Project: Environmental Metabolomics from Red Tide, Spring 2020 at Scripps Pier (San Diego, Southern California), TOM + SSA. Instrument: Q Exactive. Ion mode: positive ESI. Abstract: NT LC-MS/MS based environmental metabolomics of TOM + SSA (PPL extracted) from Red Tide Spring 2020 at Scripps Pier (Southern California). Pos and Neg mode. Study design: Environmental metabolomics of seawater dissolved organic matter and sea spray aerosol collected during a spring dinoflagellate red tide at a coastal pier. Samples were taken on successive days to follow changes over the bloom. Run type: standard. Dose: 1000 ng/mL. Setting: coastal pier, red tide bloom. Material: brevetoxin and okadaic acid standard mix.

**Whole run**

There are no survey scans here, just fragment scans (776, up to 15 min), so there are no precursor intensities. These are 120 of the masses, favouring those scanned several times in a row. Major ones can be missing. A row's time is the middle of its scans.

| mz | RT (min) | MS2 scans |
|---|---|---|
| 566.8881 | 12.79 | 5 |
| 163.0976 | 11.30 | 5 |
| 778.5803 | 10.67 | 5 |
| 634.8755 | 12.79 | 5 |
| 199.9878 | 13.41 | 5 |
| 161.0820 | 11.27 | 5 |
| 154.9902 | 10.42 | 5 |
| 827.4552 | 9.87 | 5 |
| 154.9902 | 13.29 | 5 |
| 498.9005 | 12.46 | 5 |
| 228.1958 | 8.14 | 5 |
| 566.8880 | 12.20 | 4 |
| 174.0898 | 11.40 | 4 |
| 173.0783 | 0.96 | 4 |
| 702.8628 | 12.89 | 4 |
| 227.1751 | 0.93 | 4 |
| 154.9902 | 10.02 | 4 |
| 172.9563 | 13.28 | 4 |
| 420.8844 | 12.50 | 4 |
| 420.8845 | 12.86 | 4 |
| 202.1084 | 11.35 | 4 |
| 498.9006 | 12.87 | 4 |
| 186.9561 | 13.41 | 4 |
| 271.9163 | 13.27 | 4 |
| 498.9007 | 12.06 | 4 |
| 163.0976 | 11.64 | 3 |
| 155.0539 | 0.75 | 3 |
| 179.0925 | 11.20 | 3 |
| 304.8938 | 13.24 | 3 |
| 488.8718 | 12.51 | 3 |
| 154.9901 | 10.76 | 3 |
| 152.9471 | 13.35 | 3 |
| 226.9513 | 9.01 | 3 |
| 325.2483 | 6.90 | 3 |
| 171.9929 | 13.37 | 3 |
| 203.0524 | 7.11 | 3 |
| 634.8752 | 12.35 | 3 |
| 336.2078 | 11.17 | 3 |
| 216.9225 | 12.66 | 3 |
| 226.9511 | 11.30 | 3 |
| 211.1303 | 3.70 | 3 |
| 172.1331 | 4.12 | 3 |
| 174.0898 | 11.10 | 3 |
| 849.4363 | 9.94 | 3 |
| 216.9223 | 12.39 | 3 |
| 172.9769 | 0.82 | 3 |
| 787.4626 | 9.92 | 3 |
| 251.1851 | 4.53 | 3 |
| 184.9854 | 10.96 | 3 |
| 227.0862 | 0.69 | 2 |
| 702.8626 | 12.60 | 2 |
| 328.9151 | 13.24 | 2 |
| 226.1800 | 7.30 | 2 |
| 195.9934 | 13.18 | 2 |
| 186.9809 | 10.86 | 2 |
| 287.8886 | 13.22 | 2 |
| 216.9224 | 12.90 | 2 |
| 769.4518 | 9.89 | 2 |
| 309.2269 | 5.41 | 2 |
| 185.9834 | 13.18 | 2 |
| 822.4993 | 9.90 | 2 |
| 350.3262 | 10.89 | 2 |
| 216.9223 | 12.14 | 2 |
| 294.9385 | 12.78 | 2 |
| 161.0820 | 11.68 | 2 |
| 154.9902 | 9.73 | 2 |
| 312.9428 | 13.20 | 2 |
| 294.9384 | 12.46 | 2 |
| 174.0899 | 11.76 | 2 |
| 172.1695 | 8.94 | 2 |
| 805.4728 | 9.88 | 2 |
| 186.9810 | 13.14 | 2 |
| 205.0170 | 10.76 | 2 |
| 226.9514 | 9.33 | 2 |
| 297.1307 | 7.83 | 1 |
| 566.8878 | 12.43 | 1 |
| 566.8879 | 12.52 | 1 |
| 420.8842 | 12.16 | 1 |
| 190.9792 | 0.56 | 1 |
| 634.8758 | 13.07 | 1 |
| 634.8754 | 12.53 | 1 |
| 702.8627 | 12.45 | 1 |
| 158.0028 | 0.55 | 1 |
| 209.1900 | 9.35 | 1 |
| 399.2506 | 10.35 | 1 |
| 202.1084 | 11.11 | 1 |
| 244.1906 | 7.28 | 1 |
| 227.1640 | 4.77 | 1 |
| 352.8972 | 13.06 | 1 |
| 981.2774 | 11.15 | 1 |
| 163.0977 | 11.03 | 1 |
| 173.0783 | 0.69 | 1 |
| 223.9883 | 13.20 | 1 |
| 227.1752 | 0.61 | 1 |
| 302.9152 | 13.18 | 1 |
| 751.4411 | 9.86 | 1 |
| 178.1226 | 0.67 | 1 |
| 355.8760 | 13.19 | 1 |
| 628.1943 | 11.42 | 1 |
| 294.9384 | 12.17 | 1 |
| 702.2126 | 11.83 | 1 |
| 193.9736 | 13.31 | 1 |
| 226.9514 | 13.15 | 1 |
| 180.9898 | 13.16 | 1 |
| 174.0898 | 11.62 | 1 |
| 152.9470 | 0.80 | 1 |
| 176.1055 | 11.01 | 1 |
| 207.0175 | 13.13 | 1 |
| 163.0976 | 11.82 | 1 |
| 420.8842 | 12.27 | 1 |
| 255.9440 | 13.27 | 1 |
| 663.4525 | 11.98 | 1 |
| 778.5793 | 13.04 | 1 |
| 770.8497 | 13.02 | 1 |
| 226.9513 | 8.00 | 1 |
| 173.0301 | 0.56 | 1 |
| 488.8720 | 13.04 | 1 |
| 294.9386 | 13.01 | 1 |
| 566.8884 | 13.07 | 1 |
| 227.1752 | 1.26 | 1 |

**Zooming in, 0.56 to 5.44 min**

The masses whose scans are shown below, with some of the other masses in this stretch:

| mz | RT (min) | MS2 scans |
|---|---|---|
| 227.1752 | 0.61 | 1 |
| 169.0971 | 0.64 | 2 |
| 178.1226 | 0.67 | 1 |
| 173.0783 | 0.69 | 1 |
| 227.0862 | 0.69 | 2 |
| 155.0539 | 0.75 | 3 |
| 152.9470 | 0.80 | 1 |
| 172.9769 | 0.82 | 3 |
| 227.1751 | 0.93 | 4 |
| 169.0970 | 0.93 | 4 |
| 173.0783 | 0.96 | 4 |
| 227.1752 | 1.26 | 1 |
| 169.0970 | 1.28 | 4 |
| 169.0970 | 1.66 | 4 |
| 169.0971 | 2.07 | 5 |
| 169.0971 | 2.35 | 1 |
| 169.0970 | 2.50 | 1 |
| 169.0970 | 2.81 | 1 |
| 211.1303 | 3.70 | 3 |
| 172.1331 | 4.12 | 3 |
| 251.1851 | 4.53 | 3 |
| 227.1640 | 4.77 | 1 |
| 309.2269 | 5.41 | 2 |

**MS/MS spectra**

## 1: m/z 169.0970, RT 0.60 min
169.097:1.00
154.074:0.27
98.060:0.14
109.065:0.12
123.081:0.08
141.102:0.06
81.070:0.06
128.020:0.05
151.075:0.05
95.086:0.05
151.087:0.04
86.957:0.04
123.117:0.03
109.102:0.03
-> Likely formula C8H12N2O2 ([M+H]+, ion C8H13N2O2+).
Assigned peaks:
- 81.070 C6H9+ (C2H4N2O2 lost)
- 95.086 C7H11+ (CH2N2O2 lost)
- 98.060 C5H8NO+ (C3H5NO lost)
- 109.065 C7H9O+ (CH4N2O lost)
- 141.102 C7H13N2O+ (CO lost)
- 151.087 C8H11N2O+ (H2O lost)
- 154.074 C7H10N2O2+•
- 169.097 C8H13N2O2+ precursor

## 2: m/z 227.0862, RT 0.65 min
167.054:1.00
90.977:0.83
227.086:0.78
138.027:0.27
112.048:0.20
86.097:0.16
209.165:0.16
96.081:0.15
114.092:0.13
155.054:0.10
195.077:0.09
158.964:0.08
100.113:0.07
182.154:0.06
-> Unknown.

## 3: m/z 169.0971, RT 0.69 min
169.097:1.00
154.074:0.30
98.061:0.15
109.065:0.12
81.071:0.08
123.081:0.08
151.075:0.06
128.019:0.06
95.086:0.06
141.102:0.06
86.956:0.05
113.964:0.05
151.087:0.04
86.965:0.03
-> Likely formula C8H12N2O2 ([M+H]+, ion C8H13N2O2+).
Assigned peaks:
- 81.071 C6H9+ (C2H4N2O2 lost)
- 95.086 C7H11+ (CH2N2O2 lost)
- 98.061 C5H8NO+ (C3H5NO lost)
- 109.065 C7H9O+ (CH4N2O lost)
- 141.102 C7H13N2O+ (CO lost)
- 151.087 C8H11N2O+ (H2O lost)
- 154.074 C7H10N2O2+•
- 169.097 C8H13N2O2+ precursor

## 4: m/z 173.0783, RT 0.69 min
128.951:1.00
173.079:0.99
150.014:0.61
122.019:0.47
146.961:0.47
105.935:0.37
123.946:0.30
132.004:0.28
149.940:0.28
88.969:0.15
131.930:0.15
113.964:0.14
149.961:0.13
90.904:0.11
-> Ion formula probably C6H14NaO4+. A better scan would help confirm this. Much of the strong signal is not assigned to this ion.

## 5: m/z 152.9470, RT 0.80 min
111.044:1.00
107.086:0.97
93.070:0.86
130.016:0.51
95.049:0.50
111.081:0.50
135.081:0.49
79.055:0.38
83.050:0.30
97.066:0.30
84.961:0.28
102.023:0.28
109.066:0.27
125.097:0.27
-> Unknown.

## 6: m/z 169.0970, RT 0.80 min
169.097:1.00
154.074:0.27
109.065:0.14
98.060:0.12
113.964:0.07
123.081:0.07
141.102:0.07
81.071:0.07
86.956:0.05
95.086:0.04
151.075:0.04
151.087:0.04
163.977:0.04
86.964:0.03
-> Likely formula C8H12N2O2 ([M+H]+, ion C8H13N2O2+).
Assigned peaks:
- 81.071 C6H9+ (C2H4N2O2 lost)
- 95.086 C7H11+ (CH2N2O2 lost)
- 98.060 C5H8NO+ (C3H5NO lost)
- 109.065 C7H9O+ (CH4N2O lost)
- 141.102 C7H13N2O+ (CO lost)
- 151.087 C8H11N2O+ (H2O lost)
- 154.074 C7H10N2O2+•
- 169.097 C8H13N2O2+ precursor

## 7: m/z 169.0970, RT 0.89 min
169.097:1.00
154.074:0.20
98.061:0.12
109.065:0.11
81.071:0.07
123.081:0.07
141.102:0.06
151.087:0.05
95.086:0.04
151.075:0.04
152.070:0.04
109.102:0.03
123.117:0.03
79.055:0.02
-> Likely formula C8H12N2O2 ([M+H]+, ion C8H13N2O2+).
Assigned peaks:
- 79.055 C6H7+ (C2H6N2O2 lost)
- 81.071 C6H9+ (C2H4N2O2 lost)
- 95.086 C7H11+ (CH2N2O2 lost)
- 98.061 C5H8NO+ (C3H5NO lost)
- 109.065 C7H9O+ (CH4N2O lost)
- 141.102 C7H13N2O+ (CO lost)
- 151.087 C8H11N2O+ (H2O lost)
- 152.070 C8H10NO2+ (NH3 lost)
- 154.074 C7H10N2O2+•
- 169.097 C8H13N2O2+ precursor

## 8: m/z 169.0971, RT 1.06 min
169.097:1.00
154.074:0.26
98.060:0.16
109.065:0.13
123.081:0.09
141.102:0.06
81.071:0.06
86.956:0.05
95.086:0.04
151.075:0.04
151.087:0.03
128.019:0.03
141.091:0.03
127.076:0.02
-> Likely formula C8H12N2O2 ([M+H]+, ion C8H13N2O2+).
Assigned peaks:
- 81.071 C6H9+ (C2H4N2O2 lost)
- 95.086 C7H11+ (CH2N2O2 lost)
- 98.060 C5H8NO+ (C3H5NO lost)
- 109.065 C7H9O+ (CH4N2O lost)
- 127.076 C7H11O2+ (CH2N2 lost)
- 141.102 C7H13N2O+ (CO lost)
- 151.087 C8H11N2O+ (H2O lost)
- 154.074 C7H10N2O2+•
- 169.097 C8H13N2O2+ precursor

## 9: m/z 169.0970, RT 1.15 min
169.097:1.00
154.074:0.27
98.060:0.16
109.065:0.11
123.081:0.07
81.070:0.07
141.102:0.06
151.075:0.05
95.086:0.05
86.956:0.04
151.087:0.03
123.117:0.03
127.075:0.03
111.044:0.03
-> Likely formula C8H12N2O2 ([M+H]+, ion C8H13N2O2+).
Assigned peaks:
- 81.070 C6H9+ (C2H4N2O2 lost)
- 95.086 C7H11+ (CH2N2O2 lost)
- 98.060 C5H8NO+ (C3H5NO lost)
- 109.065 C7H9O+ (CH4N2O lost)
- 111.044 C6H7O2+ (C2H6N2 lost)
- 127.075 C7H11O2+ (CH2N2 lost)
- 141.102 C7H13N2O+ (CO lost)
- 151.087 C8H11N2O+ (H2O lost)
- 154.074 C7H10N2O2+•
- 169.097 C8H13N2O2+ precursor

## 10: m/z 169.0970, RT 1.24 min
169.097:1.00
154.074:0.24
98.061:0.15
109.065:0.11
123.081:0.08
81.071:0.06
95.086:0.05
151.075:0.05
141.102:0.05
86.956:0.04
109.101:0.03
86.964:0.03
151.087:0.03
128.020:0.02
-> Likely formula C8H12N2O2 ([M+H]+, ion C8H13N2O2+).
Assigned peaks:
- 81.071 C6H9+ (C2H4N2O2 lost)
- 95.086 C7H11+ (CH2N2O2 lost)
- 98.061 C5H8NO+ (C3H5NO lost)
- 109.065 C7H9O+ (CH4N2O lost)
- 141.102 C7H13N2O+ (CO lost)
- 151.087 C8H11N2O+ (H2O lost)
- 154.074 C7H10N2O2+•
- 169.097 C8H13N2O2+ precursor

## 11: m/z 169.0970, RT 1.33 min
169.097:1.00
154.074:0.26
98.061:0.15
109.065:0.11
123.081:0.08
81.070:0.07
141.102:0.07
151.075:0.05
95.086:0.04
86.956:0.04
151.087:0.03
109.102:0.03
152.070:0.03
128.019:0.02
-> Likely formula C8H12N2O2 ([M+H]+, ion C8H13N2O2+).
Assigned peaks:
- 81.070 C6H9+ (C2H4N2O2 lost)
- 95.086 C7H11+ (CH2N2O2 lost)
- 98.061 C5H8NO+ (C3H5NO lost)
- 109.065 C7H9O+ (CH4N2O lost)
- 141.102 C7H13N2O+ (CO lost)
- 151.087 C8H11N2O+ (H2O lost)
- 152.070 C8H10NO2+ (NH3 lost)
- 154.074 C7H10N2O2+•
- 169.097 C8H13N2O2+ precursor

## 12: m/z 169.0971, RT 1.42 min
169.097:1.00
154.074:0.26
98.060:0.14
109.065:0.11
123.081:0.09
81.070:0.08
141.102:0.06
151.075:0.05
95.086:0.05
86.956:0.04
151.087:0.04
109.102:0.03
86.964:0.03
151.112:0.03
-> Likely formula C8H12N2O2 ([M+H]+, ion C8H13N2O2+).
Assigned peaks:
- 81.070 C6H9+ (C2H4N2O2 lost)
- 95.086 C7H11+ (CH2N2O2 lost)
- 98.060 C5H8NO+ (C3H5NO lost)
- 109.065 C7H9O+ (CH4N2O lost)
- 141.102 C7H13N2O+ (CO lost)
- 151.087 C8H11N2O+ (H2O lost)
- 154.074 C7H10N2O2+•
- 169.097 C8H13N2O2+ precursor

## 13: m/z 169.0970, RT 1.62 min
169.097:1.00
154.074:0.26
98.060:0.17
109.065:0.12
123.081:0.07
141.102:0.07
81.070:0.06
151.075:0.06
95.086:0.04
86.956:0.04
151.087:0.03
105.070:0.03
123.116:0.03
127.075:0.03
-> Likely formula C8H12N2O2 ([M+H]+, ion C8H13N2O2+).
Assigned peaks:
- 81.070 C6H9+ (C2H4N2O2 lost)
- 95.086 C7H11+ (CH2N2O2 lost)
- 98.060 C5H8NO+ (C3H5NO lost)
- 109.065 C7H9O+ (CH4N2O lost)
- 127.075 C7H11O2+ (CH2N2 lost)
- 141.102 C7H13N2O+ (CO lost)
- 151.087 C8H11N2O+ (H2O lost)
- 154.074 C7H10N2O2+•
- 169.097 C8H13N2O2+ precursor

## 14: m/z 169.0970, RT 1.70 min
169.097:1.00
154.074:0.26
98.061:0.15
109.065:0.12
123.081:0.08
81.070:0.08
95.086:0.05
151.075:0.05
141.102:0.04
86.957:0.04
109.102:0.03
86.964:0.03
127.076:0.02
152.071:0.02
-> Likely formula C8H12N2O2 ([M+H]+, ion C8H13N2O2+).
Assigned peaks:
- 81.070 C6H9+ (C2H4N2O2 lost)
- 95.086 C7H11+ (CH2N2O2 lost)
- 98.061 C5H8NO+ (C3H5NO lost)
- 109.065 C7H9O+ (CH4N2O lost)
- 127.076 C7H11O2+ (CH2N2 lost)
- 141.102 C7H13N2O+ (CO lost)
- 152.071 C8H10NO2+ (NH3 lost)
- 154.074 C7H10N2O2+•
- 169.097 C8H13N2O2+ precursor

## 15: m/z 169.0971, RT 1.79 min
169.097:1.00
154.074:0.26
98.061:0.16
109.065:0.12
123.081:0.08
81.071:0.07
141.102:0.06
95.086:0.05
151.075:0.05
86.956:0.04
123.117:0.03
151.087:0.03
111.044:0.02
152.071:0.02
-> Likely formula C8H12N2O2 ([M+H]+, ion C8H13N2O2+).
Assigned peaks:
- 81.071 C6H9+ (C2H4N2O2 lost)
- 95.086 C7H11+ (CH2N2O2 lost)
- 98.061 C5H8NO+ (C3H5NO lost)
- 109.065 C7H9O+ (CH4N2O lost)
- 111.044 C6H7O2+ (C2H6N2 lost)
- 141.102 C7H13N2O+ (CO lost)
- 151.087 C8H11N2O+ (H2O lost)
- 152.071 C8H10NO2+ (NH3 lost)
- 154.074 C7H10N2O2+•
- 169.097 C8H13N2O2+ precursor

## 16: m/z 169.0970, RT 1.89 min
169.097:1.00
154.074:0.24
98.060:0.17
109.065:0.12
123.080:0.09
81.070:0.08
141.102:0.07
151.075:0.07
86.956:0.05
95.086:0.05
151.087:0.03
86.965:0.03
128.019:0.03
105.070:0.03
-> Likely formula C8H12N2O2 ([M+H]+, ion C8H13N2O2+).
Assigned peaks:
- 81.070 C6H9+ (C2H4N2O2 lost)
- 95.086 C7H11+ (CH2N2O2 lost)
- 98.060 C5H8NO+ (C3H5NO lost)
- 109.065 C7H9O+ (CH4N2O lost)
- 141.102 C7H13N2O+ (CO lost)
- 151.087 C8H11N2O+ (H2O lost)
- 154.074 C7H10N2O2+•
- 169.097 C8H13N2O2+ precursor

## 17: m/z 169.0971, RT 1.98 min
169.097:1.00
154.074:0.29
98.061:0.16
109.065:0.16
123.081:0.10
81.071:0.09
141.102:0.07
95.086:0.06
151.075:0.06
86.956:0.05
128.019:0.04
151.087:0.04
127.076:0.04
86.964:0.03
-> Likely formula C8H12N2O2 ([M+H]+, ion C8H13N2O2+).
Assigned peaks:
- 81.071 C6H9+ (C2H4N2O2 lost)
- 95.086 C7H11+ (CH2N2O2 lost)
- 98.061 C5H8NO+ (C3H5NO lost)
- 109.065 C7H9O+ (CH4N2O lost)
- 127.076 C7H11O2+ (CH2N2 lost)
- 141.102 C7H13N2O+ (CO lost)
- 151.087 C8H11N2O+ (H2O lost)
- 154.074 C7H10N2O2+•
- 169.097 C8H13N2O2+ precursor

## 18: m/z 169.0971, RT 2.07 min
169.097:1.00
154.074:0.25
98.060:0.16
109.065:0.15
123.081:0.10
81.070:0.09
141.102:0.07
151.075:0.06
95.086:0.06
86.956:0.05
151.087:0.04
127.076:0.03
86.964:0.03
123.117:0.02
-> Likely formula C8H12N2O2 ([M+H]+, ion C8H13N2O2+).
Assigned peaks:
- 81.070 C6H9+ (C2H4N2O2 lost)
- 95.086 C7H11+ (CH2N2O2 lost)
- 98.060 C5H8NO+ (C3H5NO lost)
- 109.065 C7H9O+ (CH4N2O lost)
- 127.076 C7H11O2+ (CH2N2 lost)
- 141.102 C7H13N2O+ (CO lost)
- 151.087 C8H11N2O+ (H2O lost)
- 154.074 C7H10N2O2+•
- 169.097 C8H13N2O2+ precursor

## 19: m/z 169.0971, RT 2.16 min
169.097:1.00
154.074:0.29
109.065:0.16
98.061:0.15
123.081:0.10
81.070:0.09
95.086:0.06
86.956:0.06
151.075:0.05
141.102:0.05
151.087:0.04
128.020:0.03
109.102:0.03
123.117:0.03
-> Likely formula C8H12N2O2 ([M+H]+, ion C8H13N2O2+).
Assigned peaks:
- 81.070 C6H9+ (C2H4N2O2 lost)
- 95.086 C7H11+ (CH2N2O2 lost)
- 98.061 C5H8NO+ (C3H5NO lost)
- 109.065 C7H9O+ (CH4N2O lost)
- 141.102 C7H13N2O+ (CO lost)
- 151.087 C8H11N2O+ (H2O lost)
- 154.074 C7H10N2O2+•
- 169.097 C8H13N2O2+ precursor

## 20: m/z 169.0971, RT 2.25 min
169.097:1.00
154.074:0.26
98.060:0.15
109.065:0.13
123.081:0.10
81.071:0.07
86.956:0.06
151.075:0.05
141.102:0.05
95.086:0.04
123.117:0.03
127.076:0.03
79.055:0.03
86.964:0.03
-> Likely formula C8H12N2O2 ([M+H]+, ion C8H13N2O2+).
Assigned peaks:
- 79.055 C6H7+ (C2H6N2O2 lost)
- 81.071 C6H9+ (C2H4N2O2 lost)
- 95.086 C7H11+ (CH2N2O2 lost)
- 98.060 C5H8NO+ (C3H5NO lost)
- 109.065 C7H9O+ (CH4N2O lost)
- 127.076 C7H11O2+ (CH2N2 lost)
- 141.102 C7H13N2O+ (CO lost)
- 154.074 C7H10N2O2+•
- 169.097 C8H13N2O2+ precursor

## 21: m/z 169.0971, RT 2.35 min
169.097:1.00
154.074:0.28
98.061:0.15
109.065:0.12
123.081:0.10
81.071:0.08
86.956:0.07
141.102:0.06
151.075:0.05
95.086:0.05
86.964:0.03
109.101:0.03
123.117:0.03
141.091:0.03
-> Likely formula C8H12N2O2 ([M+H]+, ion C8H13N2O2+).
Assigned peaks:
- 81.071 C6H9+ (C2H4N2O2 lost)
- 95.086 C7H11+ (CH2N2O2 lost)
- 98.061 C5H8NO+ (C3H5NO lost)
- 109.065 C7H9O+ (CH4N2O lost)
- 141.102 C7H13N2O+ (CO lost)
- 154.074 C7H10N2O2+•
- 169.097 C8H13N2O2+ precursor

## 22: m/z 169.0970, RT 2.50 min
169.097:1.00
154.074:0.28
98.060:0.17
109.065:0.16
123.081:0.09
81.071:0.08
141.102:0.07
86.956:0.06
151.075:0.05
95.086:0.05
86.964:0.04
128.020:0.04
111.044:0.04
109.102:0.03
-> Likely formula C8H12N2O2 ([M+H]+, ion C8H13N2O2+).
Assigned peaks:
- 81.071 C6H9+ (C2H4N2O2 lost)
- 95.086 C7H11+ (CH2N2O2 lost)
- 98.060 C5H8NO+ (C3H5NO lost)
- 109.065 C7H9O+ (CH4N2O lost)
- 111.044 C6H7O2+ (C2H6N2 lost)
- 141.102 C7H13N2O+ (CO lost)
- 154.074 C7H10N2O2+•
- 169.097 C8H13N2O2+ precursor

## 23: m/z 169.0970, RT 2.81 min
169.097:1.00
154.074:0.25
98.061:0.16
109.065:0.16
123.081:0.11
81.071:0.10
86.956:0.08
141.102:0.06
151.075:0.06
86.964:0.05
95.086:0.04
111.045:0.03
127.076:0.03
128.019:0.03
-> Likely formula C8H12N2O2 ([M+H]+, ion C8H13N2O2+).
Assigned peaks:
- 81.071 C6H9+ (C2H4N2O2 lost)
- 95.086 C7H11+ (CH2N2O2 lost)
- 98.061 C5H8NO+ (C3H5NO lost)
- 109.065 C7H9O+ (CH4N2O lost)
- 111.045 C6H7O2+ (C2H6N2 lost)
- 127.076 C7H11O2+ (CH2N2 lost)
- 141.102 C7H13N2O+ (CO lost)
- 154.074 C7H10N2O2+•
- 169.097 C8H13N2O2+ precursor

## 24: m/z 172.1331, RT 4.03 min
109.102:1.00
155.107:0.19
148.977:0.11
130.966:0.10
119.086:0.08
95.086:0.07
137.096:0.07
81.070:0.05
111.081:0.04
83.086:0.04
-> Likely formula C9H14O2 ([M+NH4]+, ion C9H18NO2+).
Assigned peaks:
- 81.070 C6H9+ (C3H9NO2 lost)
- 83.086 C6H11+ (C3H7NO2 lost)
- 95.086 C7H11+ (C2H7NO2 lost)
- 109.102 C8H13+ (CH5NO2 lost)
- 111.081 C7H11O+ (C2H7NO lost)
- 119.086 C9H11+ (2 H2O + NH3 lost)
- 137.096 C9H13O+ (H2O + NH3 lost)
- 155.107 C9H15O2+ (NH3 lost)

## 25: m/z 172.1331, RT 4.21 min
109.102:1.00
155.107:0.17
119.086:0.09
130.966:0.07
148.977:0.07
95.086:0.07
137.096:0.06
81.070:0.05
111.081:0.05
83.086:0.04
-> Likely formula C9H14O2 ([M+NH4]+, ion C9H18NO2+).
Assigned peaks:
- 81.070 C6H9+ (C3H9NO2 lost)
- 83.086 C6H11+ (C3H7NO2 lost)
- 95.086 C7H11+ (C2H7NO2 lost)
- 109.102 C8H13+ (CH5NO2 lost)
- 111.081 C7H11O+ (C2H7NO lost)
- 119.086 C9H11+ (2 H2O + NH3 lost)
- 137.096 C9H13O+ (H2O + NH3 lost)
- 155.107 C9H15O2+ (NH3 lost)

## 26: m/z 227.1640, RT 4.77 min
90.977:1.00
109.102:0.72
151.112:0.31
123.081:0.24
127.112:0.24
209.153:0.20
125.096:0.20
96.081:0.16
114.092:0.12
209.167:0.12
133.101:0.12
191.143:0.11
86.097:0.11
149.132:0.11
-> Losses from the precursor: H2O to 209.153, 2 H2O to 191.143.

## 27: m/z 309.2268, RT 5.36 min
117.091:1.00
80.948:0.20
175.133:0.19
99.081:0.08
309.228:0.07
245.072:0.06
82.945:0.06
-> Likely formula C15H32O6 ([M+H]+, ion C15H33O6+). Likely class: Organooxygen compounds.
Structure candidates for C15H32O6 [M+H]+, most likely first:
- 0.19 PPG (5), CC(O)COC(C)COC(C)COC(C)COC(C)CO
- 0.10 OCCCOCCCOCCCOCCCOCCCO
- 0.08 CC(O)COCC(C)OC(C)COCC(C)OC(C)CO
- 0.05 CC(O)COC(C)COCC(C)OCC(C)OCC(C)O
- 0.03 CC(O)COCC(C)OCC(C)OCC(C)OCC(C)O (in silico)
- 0.55 other
Assigned peaks:
- 99.081 C6H11O+
- 117.091 C6H13O2+ (C9H20O4 lost)
- 175.133 C9H19O3+ (C6H14O3 lost)
- 309.228 C15H33O6+ precursor

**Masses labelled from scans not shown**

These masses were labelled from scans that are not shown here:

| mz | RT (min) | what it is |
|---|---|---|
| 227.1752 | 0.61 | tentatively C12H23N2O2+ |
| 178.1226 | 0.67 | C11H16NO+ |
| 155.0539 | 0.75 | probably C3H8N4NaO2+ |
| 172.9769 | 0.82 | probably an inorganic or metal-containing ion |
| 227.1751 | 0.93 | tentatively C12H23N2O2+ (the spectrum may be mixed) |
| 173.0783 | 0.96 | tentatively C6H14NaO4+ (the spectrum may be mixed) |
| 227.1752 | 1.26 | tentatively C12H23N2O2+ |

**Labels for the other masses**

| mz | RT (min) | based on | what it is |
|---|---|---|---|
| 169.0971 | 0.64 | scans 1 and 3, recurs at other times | probably C8H12N2O2 [M+H]+ (perhaps background, or a peak's tail) |
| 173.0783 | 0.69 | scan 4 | tentatively C6H14NaO4+ (the spectrum may be mixed) |
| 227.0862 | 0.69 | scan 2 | unassigned |
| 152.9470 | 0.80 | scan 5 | unassigned |
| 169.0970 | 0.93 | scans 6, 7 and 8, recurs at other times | probably C8H12N2O2 [M+H]+ (perhaps background, or a peak's tail) |
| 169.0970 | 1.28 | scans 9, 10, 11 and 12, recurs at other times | probably C8H12N2O2 [M+H]+ (perhaps background, or a peak's tail) |
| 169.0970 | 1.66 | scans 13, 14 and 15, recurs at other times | probably C8H12N2O2 [M+H]+ (perhaps background, or a peak's tail) |
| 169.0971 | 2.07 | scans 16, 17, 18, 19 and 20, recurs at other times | probably C8H12N2O2 [M+H]+ (perhaps background, or a peak's tail) |
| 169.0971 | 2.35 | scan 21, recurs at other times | probably C8H12N2O2 [M+H]+ (perhaps background, or a peak's tail) |
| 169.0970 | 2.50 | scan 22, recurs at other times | probably C8H12N2O2 [M+H]+ (perhaps background, or a peak's tail) |
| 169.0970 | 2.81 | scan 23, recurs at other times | probably C8H12N2O2 [M+H]+ (perhaps background, or a peak's tail) |
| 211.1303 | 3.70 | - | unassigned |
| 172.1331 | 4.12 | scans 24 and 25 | probably C9H14O2 [M+NH4]+ |
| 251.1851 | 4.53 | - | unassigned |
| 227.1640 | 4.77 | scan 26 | unassigned |
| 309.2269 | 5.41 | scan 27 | probably C15H32O6 [M+H]+ |